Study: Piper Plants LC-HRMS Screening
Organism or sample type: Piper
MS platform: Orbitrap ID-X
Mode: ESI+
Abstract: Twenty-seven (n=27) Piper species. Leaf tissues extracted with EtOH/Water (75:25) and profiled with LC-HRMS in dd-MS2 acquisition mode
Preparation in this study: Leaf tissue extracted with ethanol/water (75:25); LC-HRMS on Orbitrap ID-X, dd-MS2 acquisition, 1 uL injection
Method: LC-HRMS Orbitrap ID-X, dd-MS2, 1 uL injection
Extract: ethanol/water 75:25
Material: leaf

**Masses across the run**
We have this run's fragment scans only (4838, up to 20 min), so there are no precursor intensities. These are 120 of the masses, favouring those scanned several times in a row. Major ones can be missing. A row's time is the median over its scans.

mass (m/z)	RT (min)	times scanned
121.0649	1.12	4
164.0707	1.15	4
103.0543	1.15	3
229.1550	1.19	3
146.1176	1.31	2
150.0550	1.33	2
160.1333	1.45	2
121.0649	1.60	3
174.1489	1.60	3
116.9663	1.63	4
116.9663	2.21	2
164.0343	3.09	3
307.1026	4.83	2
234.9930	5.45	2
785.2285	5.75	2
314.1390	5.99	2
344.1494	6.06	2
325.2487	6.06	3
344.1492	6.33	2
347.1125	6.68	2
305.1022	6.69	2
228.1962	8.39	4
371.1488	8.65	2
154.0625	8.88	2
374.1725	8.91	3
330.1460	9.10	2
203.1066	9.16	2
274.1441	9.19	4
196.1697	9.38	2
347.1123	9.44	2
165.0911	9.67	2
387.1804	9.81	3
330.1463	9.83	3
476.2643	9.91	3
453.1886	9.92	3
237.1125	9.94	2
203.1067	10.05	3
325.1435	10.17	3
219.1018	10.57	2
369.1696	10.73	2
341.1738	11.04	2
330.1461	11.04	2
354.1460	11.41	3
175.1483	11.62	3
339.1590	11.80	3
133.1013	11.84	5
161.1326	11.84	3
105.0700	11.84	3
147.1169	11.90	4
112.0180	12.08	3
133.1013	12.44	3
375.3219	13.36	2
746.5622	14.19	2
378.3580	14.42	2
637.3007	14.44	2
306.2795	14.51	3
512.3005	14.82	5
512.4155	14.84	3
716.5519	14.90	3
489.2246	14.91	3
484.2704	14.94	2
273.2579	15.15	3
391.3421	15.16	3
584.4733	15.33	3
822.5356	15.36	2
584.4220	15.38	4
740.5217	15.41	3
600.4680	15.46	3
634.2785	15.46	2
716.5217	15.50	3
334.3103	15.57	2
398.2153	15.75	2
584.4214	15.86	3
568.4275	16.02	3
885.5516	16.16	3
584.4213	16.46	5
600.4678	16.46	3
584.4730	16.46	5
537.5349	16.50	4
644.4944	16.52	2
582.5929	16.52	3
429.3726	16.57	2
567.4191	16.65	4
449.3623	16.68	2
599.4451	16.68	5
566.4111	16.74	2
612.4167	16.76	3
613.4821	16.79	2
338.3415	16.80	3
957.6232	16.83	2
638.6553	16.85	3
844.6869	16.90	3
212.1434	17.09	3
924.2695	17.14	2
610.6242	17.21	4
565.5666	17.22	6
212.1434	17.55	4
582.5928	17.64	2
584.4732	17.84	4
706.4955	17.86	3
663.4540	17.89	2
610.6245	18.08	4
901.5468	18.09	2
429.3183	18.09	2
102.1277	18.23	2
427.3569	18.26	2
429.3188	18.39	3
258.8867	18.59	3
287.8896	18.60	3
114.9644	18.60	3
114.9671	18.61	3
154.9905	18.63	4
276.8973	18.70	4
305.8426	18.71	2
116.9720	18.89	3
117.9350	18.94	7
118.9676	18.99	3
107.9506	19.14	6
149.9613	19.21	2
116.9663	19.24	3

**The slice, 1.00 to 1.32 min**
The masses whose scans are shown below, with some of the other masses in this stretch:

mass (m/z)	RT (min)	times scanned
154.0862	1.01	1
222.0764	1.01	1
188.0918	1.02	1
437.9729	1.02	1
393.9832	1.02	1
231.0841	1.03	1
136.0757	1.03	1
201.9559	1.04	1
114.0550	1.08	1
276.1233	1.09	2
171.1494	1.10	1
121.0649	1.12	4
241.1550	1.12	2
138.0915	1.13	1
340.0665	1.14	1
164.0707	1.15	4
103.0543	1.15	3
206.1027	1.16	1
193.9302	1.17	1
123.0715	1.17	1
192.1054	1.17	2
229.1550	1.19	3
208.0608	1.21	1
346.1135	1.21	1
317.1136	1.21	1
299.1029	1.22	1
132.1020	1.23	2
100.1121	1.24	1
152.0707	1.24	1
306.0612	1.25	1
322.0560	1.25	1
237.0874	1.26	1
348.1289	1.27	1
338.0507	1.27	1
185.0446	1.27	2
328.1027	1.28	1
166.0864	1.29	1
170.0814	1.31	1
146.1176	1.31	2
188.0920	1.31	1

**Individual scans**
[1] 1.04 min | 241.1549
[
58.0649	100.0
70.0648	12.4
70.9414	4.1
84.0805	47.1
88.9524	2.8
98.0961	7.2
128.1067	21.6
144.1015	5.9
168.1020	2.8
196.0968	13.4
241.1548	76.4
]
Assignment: Ion formula C12H21N2O3+; adduct and structure open.
Peaks: 241.1548 = C12H21N2O3+ (precursor); 196.0968 = C10H14NO3+; 144.1015 = C7H14NO2+; 128.1067 = C7H14NO+; 98.0961 = C6H12N+; 84.0805 = C5H10N+; 70.0648 = C4H8N+; 58.0649 = C3H8N+

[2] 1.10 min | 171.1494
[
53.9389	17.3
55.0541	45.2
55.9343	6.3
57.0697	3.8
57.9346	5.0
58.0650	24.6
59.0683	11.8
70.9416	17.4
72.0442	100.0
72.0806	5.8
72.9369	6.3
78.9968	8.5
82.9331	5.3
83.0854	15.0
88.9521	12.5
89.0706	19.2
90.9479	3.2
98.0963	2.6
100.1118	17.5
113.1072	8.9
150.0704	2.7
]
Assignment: Ion C9H19N2O+, likely [M+H]+ of C9H18N2O; structure open.
Possible structures for C9H18N2O [M+H]+ (probability): 3-Cyclohexyl-1,1-dimethylurea, CN(C)C(=O)NC1CCCCC1 31%; none of these 69%
Peaks: 113.1072 = C6H13N2+; 100.1118 = C6H14N+; 89.0706 = C3H9N2O+; 83.0854 = C6H11+; 72.0806 = C4H10N+; 72.0442 = C3H6NO+; 58.0650 = C3H8N+; 55.0541 = C4H7+

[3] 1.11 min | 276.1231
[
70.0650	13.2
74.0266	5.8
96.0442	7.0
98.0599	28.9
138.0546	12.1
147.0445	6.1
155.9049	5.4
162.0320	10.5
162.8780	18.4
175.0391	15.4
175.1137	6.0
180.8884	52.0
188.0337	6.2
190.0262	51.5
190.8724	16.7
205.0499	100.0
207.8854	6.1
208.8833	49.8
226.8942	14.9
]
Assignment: Ion C15H18NO4+, likely [M+H]+ of C15H17NO4; structure open.
Possible structures for C15H17NO4 [M+H]+ (probability): COc1cc2c(cc1C=CC(=O)N1CCCC1)OCO2 22%; COc1cc(C=CC(=O)N2CCCC2)cc2c1OCO2 5%; none of these 73%
Peaks: 205.0499 = C11H9O4+; 190.0262 = C10H6O4+•; 188.0337 = C10H6NO3+; 175.0391 = C10H7O3+; 147.0445 = C9H7O2+; 138.0546 = C7H8NO2+; 98.0599 = C5H8NO+; 96.0442 = C5H6NO+; 70.0650 = C4H8N+

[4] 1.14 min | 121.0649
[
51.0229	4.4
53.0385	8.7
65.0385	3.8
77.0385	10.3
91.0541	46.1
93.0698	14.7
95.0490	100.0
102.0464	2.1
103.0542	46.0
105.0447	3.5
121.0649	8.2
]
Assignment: Ion formula C8H9O+; adduct and structure open.
Peaks: 121.0649 = C8H9O+ (precursor); 103.0542 = C8H7+; 95.0490 = C6H7O+; 93.0698 = C7H9+; 91.0541 = C7H7+; 77.0385 = C6H5+; 53.0385 = C4H5+; 51.0229 = C4H3+

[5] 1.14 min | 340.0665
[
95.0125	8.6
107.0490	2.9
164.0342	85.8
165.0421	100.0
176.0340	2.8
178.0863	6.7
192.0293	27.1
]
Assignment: Best ion formula, uncertain: C14H14NO9+.
Peaks: 192.0293 = C9H6NO4+; 178.0863 = C10H12NO2+; 165.0421 = C8H7NO3+•; 164.0342 = C8H6NO3+; 95.0125 = C5H3O2+

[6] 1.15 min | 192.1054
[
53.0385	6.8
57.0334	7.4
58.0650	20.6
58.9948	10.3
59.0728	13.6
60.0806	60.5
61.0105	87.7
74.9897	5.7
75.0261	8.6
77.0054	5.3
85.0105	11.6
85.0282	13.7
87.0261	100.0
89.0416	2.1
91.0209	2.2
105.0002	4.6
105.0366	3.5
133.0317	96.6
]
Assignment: Ion formula C8H18NO2S+; adduct and structure open.
Possible structures for C8H18NO2S [M]+ (probability): [(1S)-1-carboxy-3-methylsulfanylpropyl]-trimethylazanium, CSCCC(C(=O)O)[N+](C)(C)C 24%; none of these 76%
Peaks: 133.0317 = C5H9O2S+; 105.0002 = C3H5O2S+; 87.0261 = C4H7S+; 85.0282 = C4H5O2+; 85.0105 = C4H5S+; 77.0054 = C2H5OS+; 75.0261 = C3H7S+; 74.9897 = C2H3OS+; 61.0105 = C2H5S+; 60.0806 = C3H10N+; 58.9948 = C2H3S+; 58.0650 = C3H8N+; 57.0334 = C3H5O+; 53.0385 = C4H5+

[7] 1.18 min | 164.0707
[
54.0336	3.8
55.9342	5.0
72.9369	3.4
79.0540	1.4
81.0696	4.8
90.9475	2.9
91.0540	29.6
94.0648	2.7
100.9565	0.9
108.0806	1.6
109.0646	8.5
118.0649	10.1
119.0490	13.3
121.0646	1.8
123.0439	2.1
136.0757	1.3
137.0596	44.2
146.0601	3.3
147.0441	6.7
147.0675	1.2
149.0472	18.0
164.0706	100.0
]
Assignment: Ion formula C9H10NO2+; adduct and structure open.
Peaks: 164.0706 = C9H10NO2+ (precursor); 149.0472 = C8H7NO2+•; 147.0441 = C9H7O2+; 146.0601 = C9H8NO+; 137.0596 = C8H9O2+; 123.0439 = C7H7O2+; 119.0490 = C8H7O+; 118.0649 = C8H8N+; 109.0646 = C7H9O+; 94.0648 = C6H8N+; 91.0540 = C7H7+; 81.0696 = C6H9+; 54.0336 = C3H4N+

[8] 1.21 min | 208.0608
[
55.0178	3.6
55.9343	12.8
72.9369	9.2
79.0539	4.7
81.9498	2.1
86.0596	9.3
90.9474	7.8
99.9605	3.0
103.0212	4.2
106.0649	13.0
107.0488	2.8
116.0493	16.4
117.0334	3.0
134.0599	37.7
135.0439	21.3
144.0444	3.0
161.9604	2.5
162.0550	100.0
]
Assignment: Ion formula C10H10NO4+; adduct and structure open.
Possible structures for C10H9NO4 [M+H]+ (probability): JS-1, O=C(O)C1Cc2cc(O)c(O)cc2C=N1 13%; 6,8-dihydroxy-3,4-dihydroisoquinoline-3-carboxylic acid, O=C(O)C1Cc2cc(O)cc(O)c2C=N1 7%; none of these 80%
Peaks: 162.0550 = C9H8NO2+; 135.0439 = C8H7O2+; 134.0599 = C8H8NO+; 116.0493 = C8H6N+; 106.0649 = C7H8N+; 79.0539 = C6H7+

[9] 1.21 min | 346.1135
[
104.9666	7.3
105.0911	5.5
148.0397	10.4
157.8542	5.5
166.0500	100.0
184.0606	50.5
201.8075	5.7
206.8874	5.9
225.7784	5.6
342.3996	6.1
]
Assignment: Ion C14H20NO9+, likely [M+H]+ of C14H19NO9; structure open.
Peaks: 184.0606 = C8H10NO4+; 166.0500 = C8H8NO3+; 148.0397 = C8H6NO2+; 105.0911 = C5H13O2+

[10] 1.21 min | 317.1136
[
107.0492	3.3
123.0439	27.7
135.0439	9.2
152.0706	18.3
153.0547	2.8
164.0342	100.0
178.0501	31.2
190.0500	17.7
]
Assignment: Best ion formula, uncertain: C16H17N2O5+.
Peaks: 190.0500 = C10H8NO3+; 178.0501 = C9H8NO3+; 164.0342 = C8H6NO3+; 152.0706 = C8H10NO2+; 135.0439 = C8H7O2+; 123.0439 = C7H7O2+

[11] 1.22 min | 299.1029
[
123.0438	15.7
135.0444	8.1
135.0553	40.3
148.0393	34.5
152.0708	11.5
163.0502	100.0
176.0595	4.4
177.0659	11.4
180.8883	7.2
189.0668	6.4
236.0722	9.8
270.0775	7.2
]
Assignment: Best ion formula, uncertain: C16H15N2O4+.
Peaks: 177.0659 = C9H9N2O2+; 163.0502 = C8H7N2O2+; 152.0708 = C8H10NO2+; 148.0393 = C8H6NO2+; 135.0553 = C7H7N2O+; 135.0444 = C8H7O2+; 123.0438 = C7H7O2+

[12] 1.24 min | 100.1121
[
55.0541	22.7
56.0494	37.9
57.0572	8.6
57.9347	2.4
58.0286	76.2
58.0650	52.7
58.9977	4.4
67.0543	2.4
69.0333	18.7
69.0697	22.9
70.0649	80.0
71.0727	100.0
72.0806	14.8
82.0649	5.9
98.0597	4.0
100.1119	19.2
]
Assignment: Ion formula C6H14N+; adduct and structure open. May be an in-source fragment.
Peaks: 100.1119 = C6H14N+ (precursor); 72.0806 = C4H10N+; 70.0649 = C4H8N+; 69.0697 = C5H9+; 58.0650 = C3H8N+; 56.0494 = C3H6N+; 55.0541 = C4H7+

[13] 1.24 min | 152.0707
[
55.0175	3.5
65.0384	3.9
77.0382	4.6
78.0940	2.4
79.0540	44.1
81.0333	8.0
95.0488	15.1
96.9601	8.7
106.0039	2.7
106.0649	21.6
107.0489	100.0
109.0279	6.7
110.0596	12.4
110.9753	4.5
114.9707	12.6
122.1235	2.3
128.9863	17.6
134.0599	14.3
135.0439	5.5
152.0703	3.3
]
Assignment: Ion formula C8H10NO2+; adduct and structure open.
Peaks: 152.0703 = C8H10NO2+ (precursor); 135.0439 = C8H7O2+; 134.0599 = C8H8NO+; 110.0596 = C6H8NO+; 109.0279 = C6H5O2+; 107.0489 = C7H7O+; 106.0649 = C7H8N+; 95.0488 = C6H7O+; 81.0333 = C5H5O+; 79.0540 = C6H7+; 77.0382 = C6H5+

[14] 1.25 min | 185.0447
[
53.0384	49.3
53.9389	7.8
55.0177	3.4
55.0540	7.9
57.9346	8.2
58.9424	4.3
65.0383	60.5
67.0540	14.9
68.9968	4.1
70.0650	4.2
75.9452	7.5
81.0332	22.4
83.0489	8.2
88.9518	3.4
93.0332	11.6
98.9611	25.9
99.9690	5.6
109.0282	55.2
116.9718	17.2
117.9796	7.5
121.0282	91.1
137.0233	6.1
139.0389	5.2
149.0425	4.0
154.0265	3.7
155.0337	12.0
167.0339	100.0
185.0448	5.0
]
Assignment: Ion formula C8H9O5+; adduct and structure open.
Peaks: 185.0448 = C8H9O5+ (precursor); 167.0339 = C8H7O4+; 155.0337 = C7H7O4+; 139.0389 = C7H7O3+; 137.0233 = C7H5O3+; 121.0282 = C7H5O2+; 109.0282 = C6H5O2+; 93.0332 = C6H5O+; 83.0489 = C5H7O+; 81.0332 = C5H5O+; 68.9968 = C3HO2+; 67.0540 = C5H7+; 65.0383 = C5H5+; 55.0540 = C4H7+; 53.0384 = C4H5+

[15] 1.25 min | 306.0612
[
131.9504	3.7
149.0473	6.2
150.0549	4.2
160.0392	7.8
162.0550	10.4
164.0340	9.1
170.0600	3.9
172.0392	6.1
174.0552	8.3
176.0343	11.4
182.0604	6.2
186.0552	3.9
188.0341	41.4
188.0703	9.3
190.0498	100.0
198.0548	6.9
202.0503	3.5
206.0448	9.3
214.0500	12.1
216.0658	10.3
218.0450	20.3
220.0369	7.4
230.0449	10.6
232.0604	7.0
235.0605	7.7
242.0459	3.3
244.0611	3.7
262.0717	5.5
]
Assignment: Best ion formula, uncertain: C14H12NO7+.
Peaks: 235.0605 = C12H11O5+; 232.0604 = C12H10NO4+; 230.0449 = C12H8NO4+; 218.0450 = C11H8NO4+; 216.0658 = C12H10NO3+; 214.0500 = C12H8NO3+; 206.0448 = C10H8NO4+; 198.0548 = C12H8NO2+; 190.0498 = C10H8NO3+; 188.0703 = C11H10NO2+; 188.0341 = C10H6NO3+; 182.0604 = C12H8NO+; 176.0343 = C9H6NO3+; 174.0552 = C10H8NO2+; 172.0392 = C10H6NO2+; 164.0340 = C8H6NO3+; 162.0550 = C9H8NO2+; 160.0392 = C9H6NO2+; 150.0549 = C8H8NO2+

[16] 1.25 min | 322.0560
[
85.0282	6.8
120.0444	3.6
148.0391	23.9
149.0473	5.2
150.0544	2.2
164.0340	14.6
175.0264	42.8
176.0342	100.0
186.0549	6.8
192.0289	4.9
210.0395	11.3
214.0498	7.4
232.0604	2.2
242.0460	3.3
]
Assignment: The ion is best explained as C14H12NO8+.
Peaks: 214.0498 = C12H8NO3+; 210.0395 = C9H8NO5+; 192.0289 = C9H6NO4+; 186.0549 = C11H8NO2+; 176.0342 = C9H6NO3+; 175.0264 = C9H5NO3+•; 164.0340 = C8H6NO3+; 148.0391 = C8H6NO2+; 85.0282 = C4H5O2+

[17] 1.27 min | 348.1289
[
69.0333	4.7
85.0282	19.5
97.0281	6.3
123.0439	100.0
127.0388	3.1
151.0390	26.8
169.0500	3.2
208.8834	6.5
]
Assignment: Ion C14H22NO9+, likely [M+NH4]+ of C14H18O9; structure open.
Possible structures for C14H18O9 [M+NH4]+ (probability): O=C(O)Cc1ccc(O)c(OC2OC(CO)C(O)C(O)C2O)c1 9%; O=C(O)Cc1ccc(O)cc1OC1OC(CO)C(O)C(O)C1O 9%; Phenylacetic acid + 2O, O-Hex, O=C(O)Cc1cc(O)ccc1OC1OC(CO)C(O)C(O)C1O 5%; O=C(O)Cc1ccc(OC2OC(CO)C(O)C(O)C2O)c(O)c1 (in silico) 5%; none of these 72%
Peaks: 151.0390 = C8H7O3+; 123.0439 = C7H7O2+; 97.0281 = C5H5O2+; 85.0282 = C4H5O2+; 69.0333 = C4H5O+

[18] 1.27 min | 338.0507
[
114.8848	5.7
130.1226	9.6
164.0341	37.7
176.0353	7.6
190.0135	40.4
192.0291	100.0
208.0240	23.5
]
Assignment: Formula only (level 4): ion C14H12NO9+; adduct uncertain.
Peaks: 208.0240 = C9H6NO5+; 192.0291 = C9H6NO4+; 164.0341 = C8H6NO3+

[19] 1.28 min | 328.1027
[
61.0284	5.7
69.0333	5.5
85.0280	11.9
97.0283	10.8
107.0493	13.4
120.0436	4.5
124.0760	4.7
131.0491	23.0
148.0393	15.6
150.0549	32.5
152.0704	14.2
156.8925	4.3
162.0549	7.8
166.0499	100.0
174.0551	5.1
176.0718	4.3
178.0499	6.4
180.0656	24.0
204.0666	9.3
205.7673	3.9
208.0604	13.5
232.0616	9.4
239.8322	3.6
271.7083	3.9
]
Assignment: Ion C14H18NO8+, likely [M+H]+ of C14H17NO8; structure open.
Possible structures for C14H17NO8 [M+H]+ (probability): O=C1C(C2OC(CO)C(O)C(O)C2O)Oc2ccccc2N1O 22%; COc1ccc(N2C(=O)OC3C(O)C(O)C(CO)OC32)c(O)c1 10%; O=C1Oc2ccccc2NC1OC1OC(CO)C(O)C(O)C1O 3%; none of these 65%
Peaks: 208.0604 = C10H10NO4+; 180.0656 = C9H10NO3+; 178.0499 = C9H8NO3+; 174.0551 = C10H8NO2+; 166.0499 = C8H8NO3+; 162.0549 = C9H8NO2+; 152.0704 = C8H10NO2+; 150.0549 = C8H8NO2+; 148.0393 = C8H6NO2+; 131.0491 = C9H7O+; 124.0760 = C7H10NO+; 120.0436 = C7H6NO+; 107.0493 = C7H7O+; 97.0283 = C5H5O2+; 85.0280 = C4H5O2+; 69.0333 = C4H5O+; 61.0284 = C2H5O2+

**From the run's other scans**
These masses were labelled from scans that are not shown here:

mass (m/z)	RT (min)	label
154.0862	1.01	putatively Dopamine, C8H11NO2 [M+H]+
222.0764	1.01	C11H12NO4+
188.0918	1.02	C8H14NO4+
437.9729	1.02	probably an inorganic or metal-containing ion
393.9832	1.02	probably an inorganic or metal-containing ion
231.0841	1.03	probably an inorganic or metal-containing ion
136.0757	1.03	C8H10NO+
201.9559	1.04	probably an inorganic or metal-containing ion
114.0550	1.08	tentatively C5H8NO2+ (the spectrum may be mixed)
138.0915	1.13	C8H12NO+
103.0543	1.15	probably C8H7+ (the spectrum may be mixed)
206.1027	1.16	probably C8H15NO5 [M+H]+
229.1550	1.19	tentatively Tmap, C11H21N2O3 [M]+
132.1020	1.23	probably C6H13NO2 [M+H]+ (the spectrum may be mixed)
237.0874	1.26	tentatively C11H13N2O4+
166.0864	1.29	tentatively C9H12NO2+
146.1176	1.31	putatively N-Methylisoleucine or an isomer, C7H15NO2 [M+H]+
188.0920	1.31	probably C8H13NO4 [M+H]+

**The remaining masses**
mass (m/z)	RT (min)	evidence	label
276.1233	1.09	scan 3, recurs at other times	probably C15H17NO4 [M+H]+ (perhaps background, or a peak's tail)
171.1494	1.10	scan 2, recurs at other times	probably C9H18N2O [M+H]+ (perhaps background, or a peak's tail)
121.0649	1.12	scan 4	C8H9O+
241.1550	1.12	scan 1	C12H21N2O3+
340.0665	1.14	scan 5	tentatively C14H14NO9+
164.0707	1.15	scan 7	C9H10NO2+
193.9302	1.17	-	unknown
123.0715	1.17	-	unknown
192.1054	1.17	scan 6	C8H18NO2S+
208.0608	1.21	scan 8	C10H10NO4+
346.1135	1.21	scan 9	probably C14H19NO9 [M+H]+
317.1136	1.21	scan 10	tentatively C16H17N2O5+
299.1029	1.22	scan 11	tentatively C16H15N2O4+
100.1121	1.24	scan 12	probably C6H14N+
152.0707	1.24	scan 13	C8H10NO2+
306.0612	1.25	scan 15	tentatively C14H12NO7+
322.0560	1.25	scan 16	C14H12NO8+
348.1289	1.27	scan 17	probably C14H18O9 [M+NH4]+
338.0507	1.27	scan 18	C14H12NO9+
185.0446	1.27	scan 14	C8H9O5+
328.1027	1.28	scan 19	probably C14H17NO8 [M+H]+
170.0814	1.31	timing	probably [M+H-H2O]+ of the molecule that gives 188.0920 (C8H13NO4)

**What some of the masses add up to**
- At 1.31 min, 2 masses probably come from one molecule, C8H13NO4: 188.0920 [M+H]+ and 170.0814 [M+H-H2O]+.